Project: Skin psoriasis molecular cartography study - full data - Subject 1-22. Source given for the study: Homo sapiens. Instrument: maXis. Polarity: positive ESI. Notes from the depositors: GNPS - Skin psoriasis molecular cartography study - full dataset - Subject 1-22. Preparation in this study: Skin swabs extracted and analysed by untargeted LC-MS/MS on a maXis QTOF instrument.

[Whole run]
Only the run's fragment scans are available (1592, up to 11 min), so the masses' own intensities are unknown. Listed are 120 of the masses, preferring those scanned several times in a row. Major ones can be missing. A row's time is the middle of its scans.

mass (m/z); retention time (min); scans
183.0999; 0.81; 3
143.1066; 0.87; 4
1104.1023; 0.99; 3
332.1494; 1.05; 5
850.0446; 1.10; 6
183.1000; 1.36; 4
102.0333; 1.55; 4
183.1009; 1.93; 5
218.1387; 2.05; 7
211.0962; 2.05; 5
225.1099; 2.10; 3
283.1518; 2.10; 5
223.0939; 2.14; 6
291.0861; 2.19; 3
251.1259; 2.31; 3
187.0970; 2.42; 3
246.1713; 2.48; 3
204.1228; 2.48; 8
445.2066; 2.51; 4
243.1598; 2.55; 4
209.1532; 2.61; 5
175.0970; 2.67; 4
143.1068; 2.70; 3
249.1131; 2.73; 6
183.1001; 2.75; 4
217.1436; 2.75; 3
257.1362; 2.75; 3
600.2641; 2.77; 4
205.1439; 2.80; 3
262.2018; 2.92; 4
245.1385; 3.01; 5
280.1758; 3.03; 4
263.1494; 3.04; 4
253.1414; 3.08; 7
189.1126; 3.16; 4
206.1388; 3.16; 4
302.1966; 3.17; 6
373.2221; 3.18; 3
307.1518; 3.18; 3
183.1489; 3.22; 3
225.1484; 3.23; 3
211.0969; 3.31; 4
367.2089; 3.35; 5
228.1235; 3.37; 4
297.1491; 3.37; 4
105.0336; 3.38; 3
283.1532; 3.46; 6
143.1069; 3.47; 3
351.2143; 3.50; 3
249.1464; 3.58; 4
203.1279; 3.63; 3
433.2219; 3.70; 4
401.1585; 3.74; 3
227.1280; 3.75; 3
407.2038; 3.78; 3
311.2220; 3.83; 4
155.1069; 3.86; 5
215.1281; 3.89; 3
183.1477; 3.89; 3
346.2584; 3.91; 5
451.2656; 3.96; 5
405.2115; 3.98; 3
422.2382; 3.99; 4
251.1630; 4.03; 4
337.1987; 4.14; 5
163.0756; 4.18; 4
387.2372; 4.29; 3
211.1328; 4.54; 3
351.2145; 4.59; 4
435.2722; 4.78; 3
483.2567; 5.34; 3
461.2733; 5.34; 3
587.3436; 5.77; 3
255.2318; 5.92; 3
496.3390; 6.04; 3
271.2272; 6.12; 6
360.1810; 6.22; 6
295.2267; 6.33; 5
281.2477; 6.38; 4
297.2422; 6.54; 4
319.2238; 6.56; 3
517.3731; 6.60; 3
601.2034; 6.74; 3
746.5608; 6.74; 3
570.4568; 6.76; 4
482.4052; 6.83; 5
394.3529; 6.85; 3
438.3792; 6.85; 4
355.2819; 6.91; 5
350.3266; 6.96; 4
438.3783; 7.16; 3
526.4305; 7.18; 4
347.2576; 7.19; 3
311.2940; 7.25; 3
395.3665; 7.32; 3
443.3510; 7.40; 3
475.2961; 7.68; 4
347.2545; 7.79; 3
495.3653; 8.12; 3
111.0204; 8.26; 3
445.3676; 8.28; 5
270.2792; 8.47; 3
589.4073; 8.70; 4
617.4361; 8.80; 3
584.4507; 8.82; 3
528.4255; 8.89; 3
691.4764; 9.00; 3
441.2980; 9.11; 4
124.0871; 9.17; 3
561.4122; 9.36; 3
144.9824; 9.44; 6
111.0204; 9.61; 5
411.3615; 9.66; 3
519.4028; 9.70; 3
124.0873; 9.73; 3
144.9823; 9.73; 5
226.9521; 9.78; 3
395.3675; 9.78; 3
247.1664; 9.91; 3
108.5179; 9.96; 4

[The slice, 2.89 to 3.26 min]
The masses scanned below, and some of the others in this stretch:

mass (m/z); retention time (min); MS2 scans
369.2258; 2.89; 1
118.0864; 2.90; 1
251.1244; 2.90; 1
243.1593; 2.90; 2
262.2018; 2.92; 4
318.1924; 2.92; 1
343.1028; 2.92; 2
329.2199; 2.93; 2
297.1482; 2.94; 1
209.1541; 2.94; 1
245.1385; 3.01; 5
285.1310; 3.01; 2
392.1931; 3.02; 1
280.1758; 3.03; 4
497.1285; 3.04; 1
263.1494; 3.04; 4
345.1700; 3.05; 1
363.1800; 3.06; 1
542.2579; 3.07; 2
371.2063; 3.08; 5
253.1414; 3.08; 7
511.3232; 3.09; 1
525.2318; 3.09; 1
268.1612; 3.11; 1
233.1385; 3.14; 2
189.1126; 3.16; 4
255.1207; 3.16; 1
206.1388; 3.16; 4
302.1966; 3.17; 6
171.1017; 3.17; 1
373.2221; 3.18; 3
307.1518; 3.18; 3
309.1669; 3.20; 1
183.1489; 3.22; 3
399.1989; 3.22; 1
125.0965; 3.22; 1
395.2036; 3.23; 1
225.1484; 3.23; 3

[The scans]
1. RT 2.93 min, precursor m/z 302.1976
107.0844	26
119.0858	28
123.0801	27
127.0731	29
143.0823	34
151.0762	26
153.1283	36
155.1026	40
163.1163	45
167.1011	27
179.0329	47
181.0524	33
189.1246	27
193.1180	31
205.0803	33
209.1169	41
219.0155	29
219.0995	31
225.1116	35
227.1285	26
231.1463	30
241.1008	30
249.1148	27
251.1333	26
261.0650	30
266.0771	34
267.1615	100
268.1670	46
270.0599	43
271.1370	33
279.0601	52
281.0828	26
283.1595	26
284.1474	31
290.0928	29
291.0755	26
Ion formula probably C15H28NO5+. Much of the strong signal is not assigned to this ion.

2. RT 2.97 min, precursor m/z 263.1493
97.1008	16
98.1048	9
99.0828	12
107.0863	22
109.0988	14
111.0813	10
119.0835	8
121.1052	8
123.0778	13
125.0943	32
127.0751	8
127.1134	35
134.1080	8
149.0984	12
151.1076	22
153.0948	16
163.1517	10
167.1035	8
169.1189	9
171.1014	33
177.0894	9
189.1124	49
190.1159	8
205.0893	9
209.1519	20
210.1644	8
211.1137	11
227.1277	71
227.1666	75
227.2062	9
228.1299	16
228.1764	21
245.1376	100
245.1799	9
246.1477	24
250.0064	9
A weak lead: MG 9:1;O2, C12H22O6, [M+H]+.
Assigned peaks:
- 97.1008 C7H13+
- 107.0863 C8H11+
- 111.0813 C7H11O+
- 127.0751 C7H11O2+
- 171.1014 C9H15O3+ loss of C3H8O3
- 189.1124 C9H17O4+ loss of C3H6O2
- 227.1277 C12H19O4+ loss of 2 H2O
- 245.1376 C12H21O5+ loss of H2O

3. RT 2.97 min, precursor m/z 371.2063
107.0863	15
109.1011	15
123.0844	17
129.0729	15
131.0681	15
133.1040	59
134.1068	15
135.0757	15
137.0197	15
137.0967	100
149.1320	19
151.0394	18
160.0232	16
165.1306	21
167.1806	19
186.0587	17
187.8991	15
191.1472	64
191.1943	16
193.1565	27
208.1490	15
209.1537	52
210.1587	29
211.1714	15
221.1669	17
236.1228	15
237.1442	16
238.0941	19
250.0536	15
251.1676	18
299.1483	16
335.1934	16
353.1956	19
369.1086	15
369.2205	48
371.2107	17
Ion formula C19H31O7+; adduct and structure open. Much of the strong signal is not assigned to this ion.

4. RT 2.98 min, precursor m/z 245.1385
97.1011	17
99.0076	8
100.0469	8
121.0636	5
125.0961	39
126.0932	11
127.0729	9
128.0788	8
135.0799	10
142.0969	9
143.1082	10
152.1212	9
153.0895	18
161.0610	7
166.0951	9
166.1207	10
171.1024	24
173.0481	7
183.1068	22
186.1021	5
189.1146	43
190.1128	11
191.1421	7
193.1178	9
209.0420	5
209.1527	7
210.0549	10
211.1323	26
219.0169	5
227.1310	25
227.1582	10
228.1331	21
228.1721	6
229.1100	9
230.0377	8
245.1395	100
Ion formula probably C12H21O5+. Possibly formed in the source.

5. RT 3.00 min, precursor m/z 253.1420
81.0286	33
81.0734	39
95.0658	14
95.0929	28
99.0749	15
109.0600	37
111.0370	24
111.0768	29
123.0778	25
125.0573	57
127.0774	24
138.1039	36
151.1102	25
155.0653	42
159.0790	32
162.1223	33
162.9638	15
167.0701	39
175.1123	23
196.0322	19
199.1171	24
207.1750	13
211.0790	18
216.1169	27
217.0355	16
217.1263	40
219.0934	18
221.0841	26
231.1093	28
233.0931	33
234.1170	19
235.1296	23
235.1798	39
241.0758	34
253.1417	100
Ion formula probably C14H21O4+. This spectrum alone may not be enough to confirm it. Much of the strong signal is not assigned to this ion.

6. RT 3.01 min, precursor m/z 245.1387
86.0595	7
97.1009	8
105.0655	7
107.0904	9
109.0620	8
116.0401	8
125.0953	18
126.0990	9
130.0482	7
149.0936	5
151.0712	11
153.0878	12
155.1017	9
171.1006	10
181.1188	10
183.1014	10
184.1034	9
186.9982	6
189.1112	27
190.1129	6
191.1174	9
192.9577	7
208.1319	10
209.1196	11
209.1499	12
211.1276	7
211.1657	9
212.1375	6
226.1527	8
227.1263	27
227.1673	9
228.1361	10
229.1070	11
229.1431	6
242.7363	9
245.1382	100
Ion formula probably C12H21O5+. Possibly formed in the source.

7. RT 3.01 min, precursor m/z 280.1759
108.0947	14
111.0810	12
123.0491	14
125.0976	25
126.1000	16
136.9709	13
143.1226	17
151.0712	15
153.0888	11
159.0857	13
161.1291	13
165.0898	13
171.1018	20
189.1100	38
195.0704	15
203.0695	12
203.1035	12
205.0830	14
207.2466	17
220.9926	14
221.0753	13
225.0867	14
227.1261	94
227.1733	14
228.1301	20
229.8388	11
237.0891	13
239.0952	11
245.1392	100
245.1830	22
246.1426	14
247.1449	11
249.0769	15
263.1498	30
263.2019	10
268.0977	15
Comes out with scan 2, and the two masses fit one molecule, C12H22O6, as [M+H]+ there and [M+NH4]+ here. A weak lead: MG 9:1;O2, C12H22O6, [M+NH4]+. Much of the strong signal is not assigned to this ion.

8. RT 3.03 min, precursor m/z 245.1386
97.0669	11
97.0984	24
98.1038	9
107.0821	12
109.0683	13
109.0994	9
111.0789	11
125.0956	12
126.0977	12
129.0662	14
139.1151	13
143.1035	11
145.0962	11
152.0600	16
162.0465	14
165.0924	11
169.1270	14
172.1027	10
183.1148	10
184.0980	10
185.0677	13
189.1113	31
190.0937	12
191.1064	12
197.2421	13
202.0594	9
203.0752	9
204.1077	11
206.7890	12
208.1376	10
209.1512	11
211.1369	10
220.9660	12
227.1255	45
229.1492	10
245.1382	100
Ion formula probably C12H21O5+. Possibly formed in the source. Much of the strong signal is not assigned to this ion.

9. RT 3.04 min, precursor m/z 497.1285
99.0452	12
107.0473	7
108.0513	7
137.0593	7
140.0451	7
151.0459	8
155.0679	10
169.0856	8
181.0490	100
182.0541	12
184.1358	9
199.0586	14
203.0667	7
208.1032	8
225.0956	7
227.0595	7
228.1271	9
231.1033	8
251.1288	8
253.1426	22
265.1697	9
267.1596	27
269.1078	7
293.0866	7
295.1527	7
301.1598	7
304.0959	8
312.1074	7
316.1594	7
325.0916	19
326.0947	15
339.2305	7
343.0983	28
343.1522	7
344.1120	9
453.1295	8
Ion formula C22H25O13+; adduct and structure open.
Candidates for C22H24O13 [M+H]+, with the chance of each:
- 12% COc1cc(C(=O)OCC2OC(Oc3ccc(O)c(C(=O)O)c3)C(O)C(O)C2O)cc(OC)c1O
- 6% COc1cc(C(=O)OCC2OC(Oc3cc(C(=O)O)ccc3O)C(O)C(O)C2O)cc(OC)c1O
- 82% not listed
Assigned peaks:
- 137.0593 C8H9O2+
- 169.0856 C9H13O3+
- 181.0490 C9H9O4+
- 199.0586 C9H11O5+
- 225.0956 C8H17O7+
- 251.1288 C14H19O4+
- 253.1426 C14H21O4+
- 293.0866 C11H17O9+
- 325.0916 C15H17O8+

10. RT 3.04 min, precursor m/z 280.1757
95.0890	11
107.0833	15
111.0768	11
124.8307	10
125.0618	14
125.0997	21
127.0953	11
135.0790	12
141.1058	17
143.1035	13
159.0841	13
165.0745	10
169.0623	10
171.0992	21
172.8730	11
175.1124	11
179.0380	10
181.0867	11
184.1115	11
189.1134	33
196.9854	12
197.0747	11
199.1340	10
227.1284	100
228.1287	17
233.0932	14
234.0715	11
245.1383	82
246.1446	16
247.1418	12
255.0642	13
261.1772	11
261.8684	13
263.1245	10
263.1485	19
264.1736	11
Comes out with scan 2, and together they fit one molecule, C12H22O6, as [M+H]+ there and [M+NH4]+ here. A weak lead: MG 9:1;O2, C12H22O6, [M+NH4]+.

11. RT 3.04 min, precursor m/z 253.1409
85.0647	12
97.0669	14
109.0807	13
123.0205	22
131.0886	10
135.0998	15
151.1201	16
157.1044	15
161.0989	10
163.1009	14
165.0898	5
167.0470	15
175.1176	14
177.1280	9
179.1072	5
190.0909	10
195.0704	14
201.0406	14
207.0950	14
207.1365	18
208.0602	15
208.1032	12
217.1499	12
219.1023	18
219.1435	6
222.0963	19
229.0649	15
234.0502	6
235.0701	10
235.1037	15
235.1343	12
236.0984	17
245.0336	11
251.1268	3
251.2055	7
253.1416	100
Ion formula probably C12H22NaO4+. A better scan would help confirm this. Much of the strong signal is not assigned to this ion.

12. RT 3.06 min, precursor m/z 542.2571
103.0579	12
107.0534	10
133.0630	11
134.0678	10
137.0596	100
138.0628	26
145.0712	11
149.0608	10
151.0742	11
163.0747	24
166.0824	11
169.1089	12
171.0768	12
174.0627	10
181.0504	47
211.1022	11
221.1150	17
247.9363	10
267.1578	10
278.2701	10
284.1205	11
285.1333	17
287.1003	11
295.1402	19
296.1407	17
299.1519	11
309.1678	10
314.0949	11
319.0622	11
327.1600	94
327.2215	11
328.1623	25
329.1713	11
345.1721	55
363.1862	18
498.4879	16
Ion formula C26H40NO11+; adduct and structure open.
Assigned peaks:
- 137.0596 C8H9O2+
- 149.0608 C9H9O2+
- 151.0742 C9H11O2+
- 163.0747 C10H11O2+
- 181.0504 C9H9O4+
- 267.1578 C15H23O4+
- 284.1205 C21H16O+•
- 285.1333 C14H21O6+
- 287.1003 C12H17NO7+•
- 295.1402 C12H23O8+
- 296.1407 C19H20O3+•
- 299.1519 C18H21NO3+•
- 309.1678 C17H25O5+
- 327.2215 C21H29NO2+•
- 345.1721 C23H23NO2+•

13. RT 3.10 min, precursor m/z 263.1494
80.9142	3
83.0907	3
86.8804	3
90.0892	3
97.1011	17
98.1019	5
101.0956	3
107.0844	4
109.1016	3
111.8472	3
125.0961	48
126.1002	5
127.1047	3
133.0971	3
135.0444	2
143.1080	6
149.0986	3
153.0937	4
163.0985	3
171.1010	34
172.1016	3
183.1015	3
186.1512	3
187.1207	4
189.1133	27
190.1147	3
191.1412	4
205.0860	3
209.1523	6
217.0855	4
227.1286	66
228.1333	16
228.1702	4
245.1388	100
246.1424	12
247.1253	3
Likely formula C12H22O6 ([M+H]+, ion C12H23O6+). Likely class: Hydroxy acids and derivatives.
Assigned peaks:
- 97.1011 C7H13+
- 107.0844 C8H11+
- 125.0961 C8H13O+
- 171.1010 C9H15O3+ loss of C3H8O3
- 189.1133 C9H17O4+ loss of C3H6O2
- 227.1286 C12H19O4+ loss of 2 H2O
- 245.1388 C12H21O5+ loss of H2O

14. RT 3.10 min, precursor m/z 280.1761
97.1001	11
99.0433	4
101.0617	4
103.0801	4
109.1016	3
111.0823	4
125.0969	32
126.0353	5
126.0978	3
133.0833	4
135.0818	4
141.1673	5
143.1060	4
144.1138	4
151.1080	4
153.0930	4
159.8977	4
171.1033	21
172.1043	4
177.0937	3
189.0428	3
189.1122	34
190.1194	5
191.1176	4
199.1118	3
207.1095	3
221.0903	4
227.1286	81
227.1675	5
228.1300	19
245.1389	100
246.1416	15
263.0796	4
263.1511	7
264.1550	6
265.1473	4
Comes out with scan 2, and the two masses fit one molecule, C12H22O6, as [M+H]+ there and [M+NH4]+ here. The ion is then C12H26NO6+.
Assigned peaks:
- 97.1001 C7H13+
- 125.0969 C8H13O+
- 189.1122 C9H17O4+ loss of C3H9NO2
- 227.1286 C12H19O4+ loss of 2 H2O + NH3
- 245.1389 C12H21O5+ loss of H2O + NH3

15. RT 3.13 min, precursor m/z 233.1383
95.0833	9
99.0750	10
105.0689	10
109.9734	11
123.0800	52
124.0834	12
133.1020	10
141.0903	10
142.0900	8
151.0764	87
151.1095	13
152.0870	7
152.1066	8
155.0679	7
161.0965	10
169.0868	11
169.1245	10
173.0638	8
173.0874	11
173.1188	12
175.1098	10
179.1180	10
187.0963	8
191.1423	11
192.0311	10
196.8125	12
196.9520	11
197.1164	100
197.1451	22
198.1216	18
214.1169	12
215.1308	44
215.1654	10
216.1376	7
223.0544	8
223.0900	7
Ion formula C11H21O5+; adduct and structure open.
Assigned peaks:
- 105.0689 C8H9+
- 123.0800 C8H11O+
- 133.1020 C10H13+
- 141.0903 C8H13O2+ loss of C3H8O3
- 151.0764 C9H11O2+
- 161.0965 C11H13O+
- 169.0868 C9H13O3+
- 187.0963 C9H15O4+ loss of C2H6O
- 197.1164 C11H17O3+ loss of 2 H2O

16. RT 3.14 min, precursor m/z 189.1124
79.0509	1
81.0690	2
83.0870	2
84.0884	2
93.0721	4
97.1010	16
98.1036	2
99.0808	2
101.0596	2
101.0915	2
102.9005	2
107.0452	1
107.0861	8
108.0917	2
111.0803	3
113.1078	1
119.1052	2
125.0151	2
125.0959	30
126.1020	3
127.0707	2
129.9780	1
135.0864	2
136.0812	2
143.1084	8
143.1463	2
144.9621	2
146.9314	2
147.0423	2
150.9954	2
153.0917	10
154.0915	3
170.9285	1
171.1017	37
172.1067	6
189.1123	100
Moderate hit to Azelaic acid, O=C(O)CCCCCCCC(=O)O; C9H16O4 as [M+H]+. The formula is firmer than the structure. In shorthand, FA 9:1;O2. (Lipids and lipid-like molecules / Fatty Acyls).
Assigned peaks:
- 97.1010 C7H13+ loss of C2H4O4
- 107.0861 C8H11+
- 111.0803 C7H11O+ loss of C2H6O3
- 125.0959 C8H13O+ loss of CH2O2 + H2O
- 153.0917 C9H13O2+ loss of 2 H2O
- 171.1017 C9H15O3+ loss of H2O
- 189.1123 precursor

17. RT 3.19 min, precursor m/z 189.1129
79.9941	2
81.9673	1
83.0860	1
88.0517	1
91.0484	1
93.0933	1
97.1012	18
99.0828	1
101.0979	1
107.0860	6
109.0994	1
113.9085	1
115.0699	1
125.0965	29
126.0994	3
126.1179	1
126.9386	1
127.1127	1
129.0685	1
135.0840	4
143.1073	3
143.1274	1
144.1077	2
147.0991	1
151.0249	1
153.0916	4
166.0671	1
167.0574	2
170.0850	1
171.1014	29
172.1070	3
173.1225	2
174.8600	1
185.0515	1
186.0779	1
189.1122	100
Tentative: Azelaic acid (C9H16O4, [M+H]+), C(CCCCCC(=O)O)CC(=O)O, or a close isomer.
Assigned peaks:
- 83.0860 C6H11+
- 97.1012 C7H13+ loss of C2H4O4
- 107.0860 C8H11+
- 125.0965 C8H13O+ loss of CH2O2 + H2O
- 143.1073 C8H15O2+ loss of CH2O2
- 153.0916 C9H13O2+ loss of 2 H2O
- 171.1014 C9H15O3+ loss of H2O
- 189.1122 precursor

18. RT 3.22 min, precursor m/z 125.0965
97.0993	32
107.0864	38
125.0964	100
Ion formula C8H13O+; adduct and structure open. Possibly formed in the source.
Assigned peaks:
- 107.0864 C8H11+ loss of H2O
- 125.0964 precursor

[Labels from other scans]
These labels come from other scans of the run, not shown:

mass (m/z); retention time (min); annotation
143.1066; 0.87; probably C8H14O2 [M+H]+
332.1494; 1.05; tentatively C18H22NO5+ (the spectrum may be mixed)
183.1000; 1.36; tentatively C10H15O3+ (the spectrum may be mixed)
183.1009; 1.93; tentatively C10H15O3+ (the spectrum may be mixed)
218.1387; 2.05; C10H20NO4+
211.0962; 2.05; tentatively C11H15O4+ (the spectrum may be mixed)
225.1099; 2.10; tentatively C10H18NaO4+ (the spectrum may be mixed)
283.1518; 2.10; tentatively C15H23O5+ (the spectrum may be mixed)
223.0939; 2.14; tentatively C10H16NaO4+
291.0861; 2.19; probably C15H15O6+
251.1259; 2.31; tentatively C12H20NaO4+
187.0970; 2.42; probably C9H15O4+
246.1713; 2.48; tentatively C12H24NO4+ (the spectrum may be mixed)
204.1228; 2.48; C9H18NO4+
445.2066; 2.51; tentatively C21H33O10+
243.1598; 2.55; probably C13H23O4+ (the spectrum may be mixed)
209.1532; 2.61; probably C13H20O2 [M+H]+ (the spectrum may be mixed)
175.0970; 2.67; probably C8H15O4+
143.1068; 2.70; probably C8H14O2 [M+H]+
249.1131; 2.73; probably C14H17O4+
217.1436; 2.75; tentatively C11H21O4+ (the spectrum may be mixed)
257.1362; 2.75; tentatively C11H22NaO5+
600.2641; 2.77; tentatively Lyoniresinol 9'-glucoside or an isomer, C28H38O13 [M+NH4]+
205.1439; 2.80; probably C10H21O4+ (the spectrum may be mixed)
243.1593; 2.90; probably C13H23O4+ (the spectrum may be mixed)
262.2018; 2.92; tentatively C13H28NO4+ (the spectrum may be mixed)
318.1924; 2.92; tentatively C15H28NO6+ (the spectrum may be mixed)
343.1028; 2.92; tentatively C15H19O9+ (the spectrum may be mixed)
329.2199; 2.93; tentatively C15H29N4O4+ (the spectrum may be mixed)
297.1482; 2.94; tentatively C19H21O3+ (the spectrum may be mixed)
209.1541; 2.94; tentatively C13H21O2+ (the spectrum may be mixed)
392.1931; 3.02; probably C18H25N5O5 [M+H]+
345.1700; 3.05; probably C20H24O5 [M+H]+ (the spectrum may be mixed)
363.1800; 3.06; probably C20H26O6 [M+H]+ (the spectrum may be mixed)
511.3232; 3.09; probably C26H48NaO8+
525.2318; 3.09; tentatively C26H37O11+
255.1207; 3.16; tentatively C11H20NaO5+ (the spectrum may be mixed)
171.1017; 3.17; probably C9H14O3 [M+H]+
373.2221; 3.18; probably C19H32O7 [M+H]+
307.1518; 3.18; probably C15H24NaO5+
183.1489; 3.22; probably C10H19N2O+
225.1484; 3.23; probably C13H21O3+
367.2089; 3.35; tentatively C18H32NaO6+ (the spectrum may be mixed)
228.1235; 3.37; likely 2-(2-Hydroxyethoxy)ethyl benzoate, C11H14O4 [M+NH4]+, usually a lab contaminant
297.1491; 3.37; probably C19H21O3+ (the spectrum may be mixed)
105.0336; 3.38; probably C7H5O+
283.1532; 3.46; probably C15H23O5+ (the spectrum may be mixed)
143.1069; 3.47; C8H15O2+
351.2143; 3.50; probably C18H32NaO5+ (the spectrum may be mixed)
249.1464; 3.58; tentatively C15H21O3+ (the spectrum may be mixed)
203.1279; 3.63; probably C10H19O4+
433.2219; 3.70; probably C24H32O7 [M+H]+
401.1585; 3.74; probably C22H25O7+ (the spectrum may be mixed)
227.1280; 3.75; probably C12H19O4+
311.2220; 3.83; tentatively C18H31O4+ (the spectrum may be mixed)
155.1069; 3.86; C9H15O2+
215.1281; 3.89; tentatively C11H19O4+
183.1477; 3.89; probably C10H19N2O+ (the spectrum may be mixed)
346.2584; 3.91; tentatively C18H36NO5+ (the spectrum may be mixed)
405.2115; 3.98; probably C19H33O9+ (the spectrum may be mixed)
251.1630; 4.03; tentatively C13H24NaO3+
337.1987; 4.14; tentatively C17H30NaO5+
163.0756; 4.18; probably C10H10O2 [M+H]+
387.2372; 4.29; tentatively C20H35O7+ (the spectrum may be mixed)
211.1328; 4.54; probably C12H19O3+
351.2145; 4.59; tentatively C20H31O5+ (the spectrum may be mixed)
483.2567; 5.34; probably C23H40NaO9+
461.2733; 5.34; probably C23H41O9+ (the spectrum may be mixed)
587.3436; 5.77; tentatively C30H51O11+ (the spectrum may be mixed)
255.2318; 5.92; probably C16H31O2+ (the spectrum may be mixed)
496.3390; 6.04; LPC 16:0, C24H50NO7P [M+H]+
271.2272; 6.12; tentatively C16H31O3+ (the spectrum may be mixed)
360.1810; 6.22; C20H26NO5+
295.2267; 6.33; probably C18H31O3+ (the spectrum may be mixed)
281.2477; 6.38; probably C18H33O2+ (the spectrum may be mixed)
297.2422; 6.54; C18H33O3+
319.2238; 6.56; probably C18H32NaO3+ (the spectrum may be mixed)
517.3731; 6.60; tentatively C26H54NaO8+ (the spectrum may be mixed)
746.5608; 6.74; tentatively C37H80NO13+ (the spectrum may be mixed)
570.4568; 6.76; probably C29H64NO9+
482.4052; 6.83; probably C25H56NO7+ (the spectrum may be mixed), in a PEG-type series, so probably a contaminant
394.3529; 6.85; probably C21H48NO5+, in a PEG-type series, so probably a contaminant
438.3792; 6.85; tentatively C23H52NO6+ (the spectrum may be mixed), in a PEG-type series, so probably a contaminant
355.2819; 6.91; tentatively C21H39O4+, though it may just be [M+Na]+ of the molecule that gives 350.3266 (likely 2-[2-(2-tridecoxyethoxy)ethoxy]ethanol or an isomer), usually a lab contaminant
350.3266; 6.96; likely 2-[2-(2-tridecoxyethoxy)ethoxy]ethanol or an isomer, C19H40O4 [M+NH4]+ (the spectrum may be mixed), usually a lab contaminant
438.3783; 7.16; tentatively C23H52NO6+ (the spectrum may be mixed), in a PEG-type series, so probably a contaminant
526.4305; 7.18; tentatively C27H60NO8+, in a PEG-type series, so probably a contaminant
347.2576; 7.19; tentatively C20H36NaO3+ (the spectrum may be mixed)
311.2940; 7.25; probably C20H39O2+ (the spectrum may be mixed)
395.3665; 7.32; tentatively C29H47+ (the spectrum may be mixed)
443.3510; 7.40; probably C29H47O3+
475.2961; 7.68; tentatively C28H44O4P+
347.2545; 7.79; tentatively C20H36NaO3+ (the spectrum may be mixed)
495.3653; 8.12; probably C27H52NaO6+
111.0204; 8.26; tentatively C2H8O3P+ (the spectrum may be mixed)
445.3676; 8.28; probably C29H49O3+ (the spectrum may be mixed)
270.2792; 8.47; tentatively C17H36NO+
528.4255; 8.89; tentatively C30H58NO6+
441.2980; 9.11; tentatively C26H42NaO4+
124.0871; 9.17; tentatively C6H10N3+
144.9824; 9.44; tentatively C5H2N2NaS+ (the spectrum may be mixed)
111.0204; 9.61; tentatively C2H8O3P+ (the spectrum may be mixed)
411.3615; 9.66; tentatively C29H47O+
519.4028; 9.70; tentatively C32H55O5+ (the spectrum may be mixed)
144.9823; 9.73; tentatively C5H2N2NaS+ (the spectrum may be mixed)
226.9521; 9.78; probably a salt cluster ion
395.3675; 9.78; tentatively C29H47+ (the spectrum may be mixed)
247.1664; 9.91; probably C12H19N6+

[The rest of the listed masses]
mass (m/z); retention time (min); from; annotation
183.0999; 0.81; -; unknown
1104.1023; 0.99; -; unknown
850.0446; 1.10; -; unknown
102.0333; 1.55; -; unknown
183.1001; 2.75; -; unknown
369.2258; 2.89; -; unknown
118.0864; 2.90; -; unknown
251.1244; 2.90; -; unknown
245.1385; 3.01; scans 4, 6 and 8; tentatively C12H21O5+
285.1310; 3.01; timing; probably [M+Na]+ of the molecule that gives 263.1494 (tentatively MG 9:1;O2)
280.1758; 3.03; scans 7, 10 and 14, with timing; probably [M+NH4]+ of the molecule that gives 263.1494 (tentatively MG 9:1;O2)
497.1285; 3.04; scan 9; C22H25O13+
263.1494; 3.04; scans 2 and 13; tentatively MG 9:1;O2, C12H22O6 [M+H]+
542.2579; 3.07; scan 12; C26H40NO11+
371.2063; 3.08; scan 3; probably C19H31O7+ (the spectrum may be mixed)
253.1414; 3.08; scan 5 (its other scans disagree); tentatively C14H21O4+ (the spectrum may be mixed)
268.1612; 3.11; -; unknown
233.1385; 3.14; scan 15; C11H21O5+
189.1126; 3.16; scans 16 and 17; tentatively Azelaic acid or an isomer, C9H16O4 [M+H]+
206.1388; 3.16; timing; probably [M+NH4]+ of the molecule that gives 189.1126 (tentatively Azelaic acid or an isomer)
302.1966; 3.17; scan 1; tentatively C15H28NO5+ (the spectrum may be mixed)
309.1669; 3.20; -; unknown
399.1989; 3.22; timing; probably [2M+Na]+ of the molecule that gives 189.1126 (tentatively Azelaic acid or an isomer)
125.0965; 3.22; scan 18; C8H13O+
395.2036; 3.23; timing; probably [M+Na]+ of the molecule that gives 373.2221 (C19H32O7)
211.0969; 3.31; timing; probably [M+H]+ of the molecule that gives 228.1235 (likely 2-(2-Hydroxyethoxy)ethyl benzoate), usually a lab contaminant
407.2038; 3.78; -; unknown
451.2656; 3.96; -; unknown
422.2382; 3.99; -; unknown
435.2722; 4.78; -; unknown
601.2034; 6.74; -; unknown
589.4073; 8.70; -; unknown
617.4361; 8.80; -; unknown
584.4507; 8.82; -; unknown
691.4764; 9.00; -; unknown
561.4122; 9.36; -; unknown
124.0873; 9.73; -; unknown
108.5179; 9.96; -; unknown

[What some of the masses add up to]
- At 3.04 min, 3 masses probably come from one molecule, tentatively MG 9:1;O2 (C12H22O6): 263.1494 [M+H]+, 285.1310 [M+Na]+ and 280.1758 [M+NH4]+.
- At 3.16 min, 3 masses probably come from one molecule, tentatively Azelaic acid or an isomer (C9H16O4): 189.1126 [M+H]+, 206.1388 [M+NH4]+ and 399.1989 [2M+Na]+.
- At 3.18 min, 2 masses probably come from one molecule, C19H32O7: 373.2221 [M+H]+ and 395.2036 [M+Na]+.
- At 3.37 min, 2 masses probably come from one molecule, likely 2-(2-Hydroxyethoxy)ethyl benzoate (C11H14O4), usually a lab contaminant: 228.1235 [M+NH4]+ and 211.0969 [M+H]+.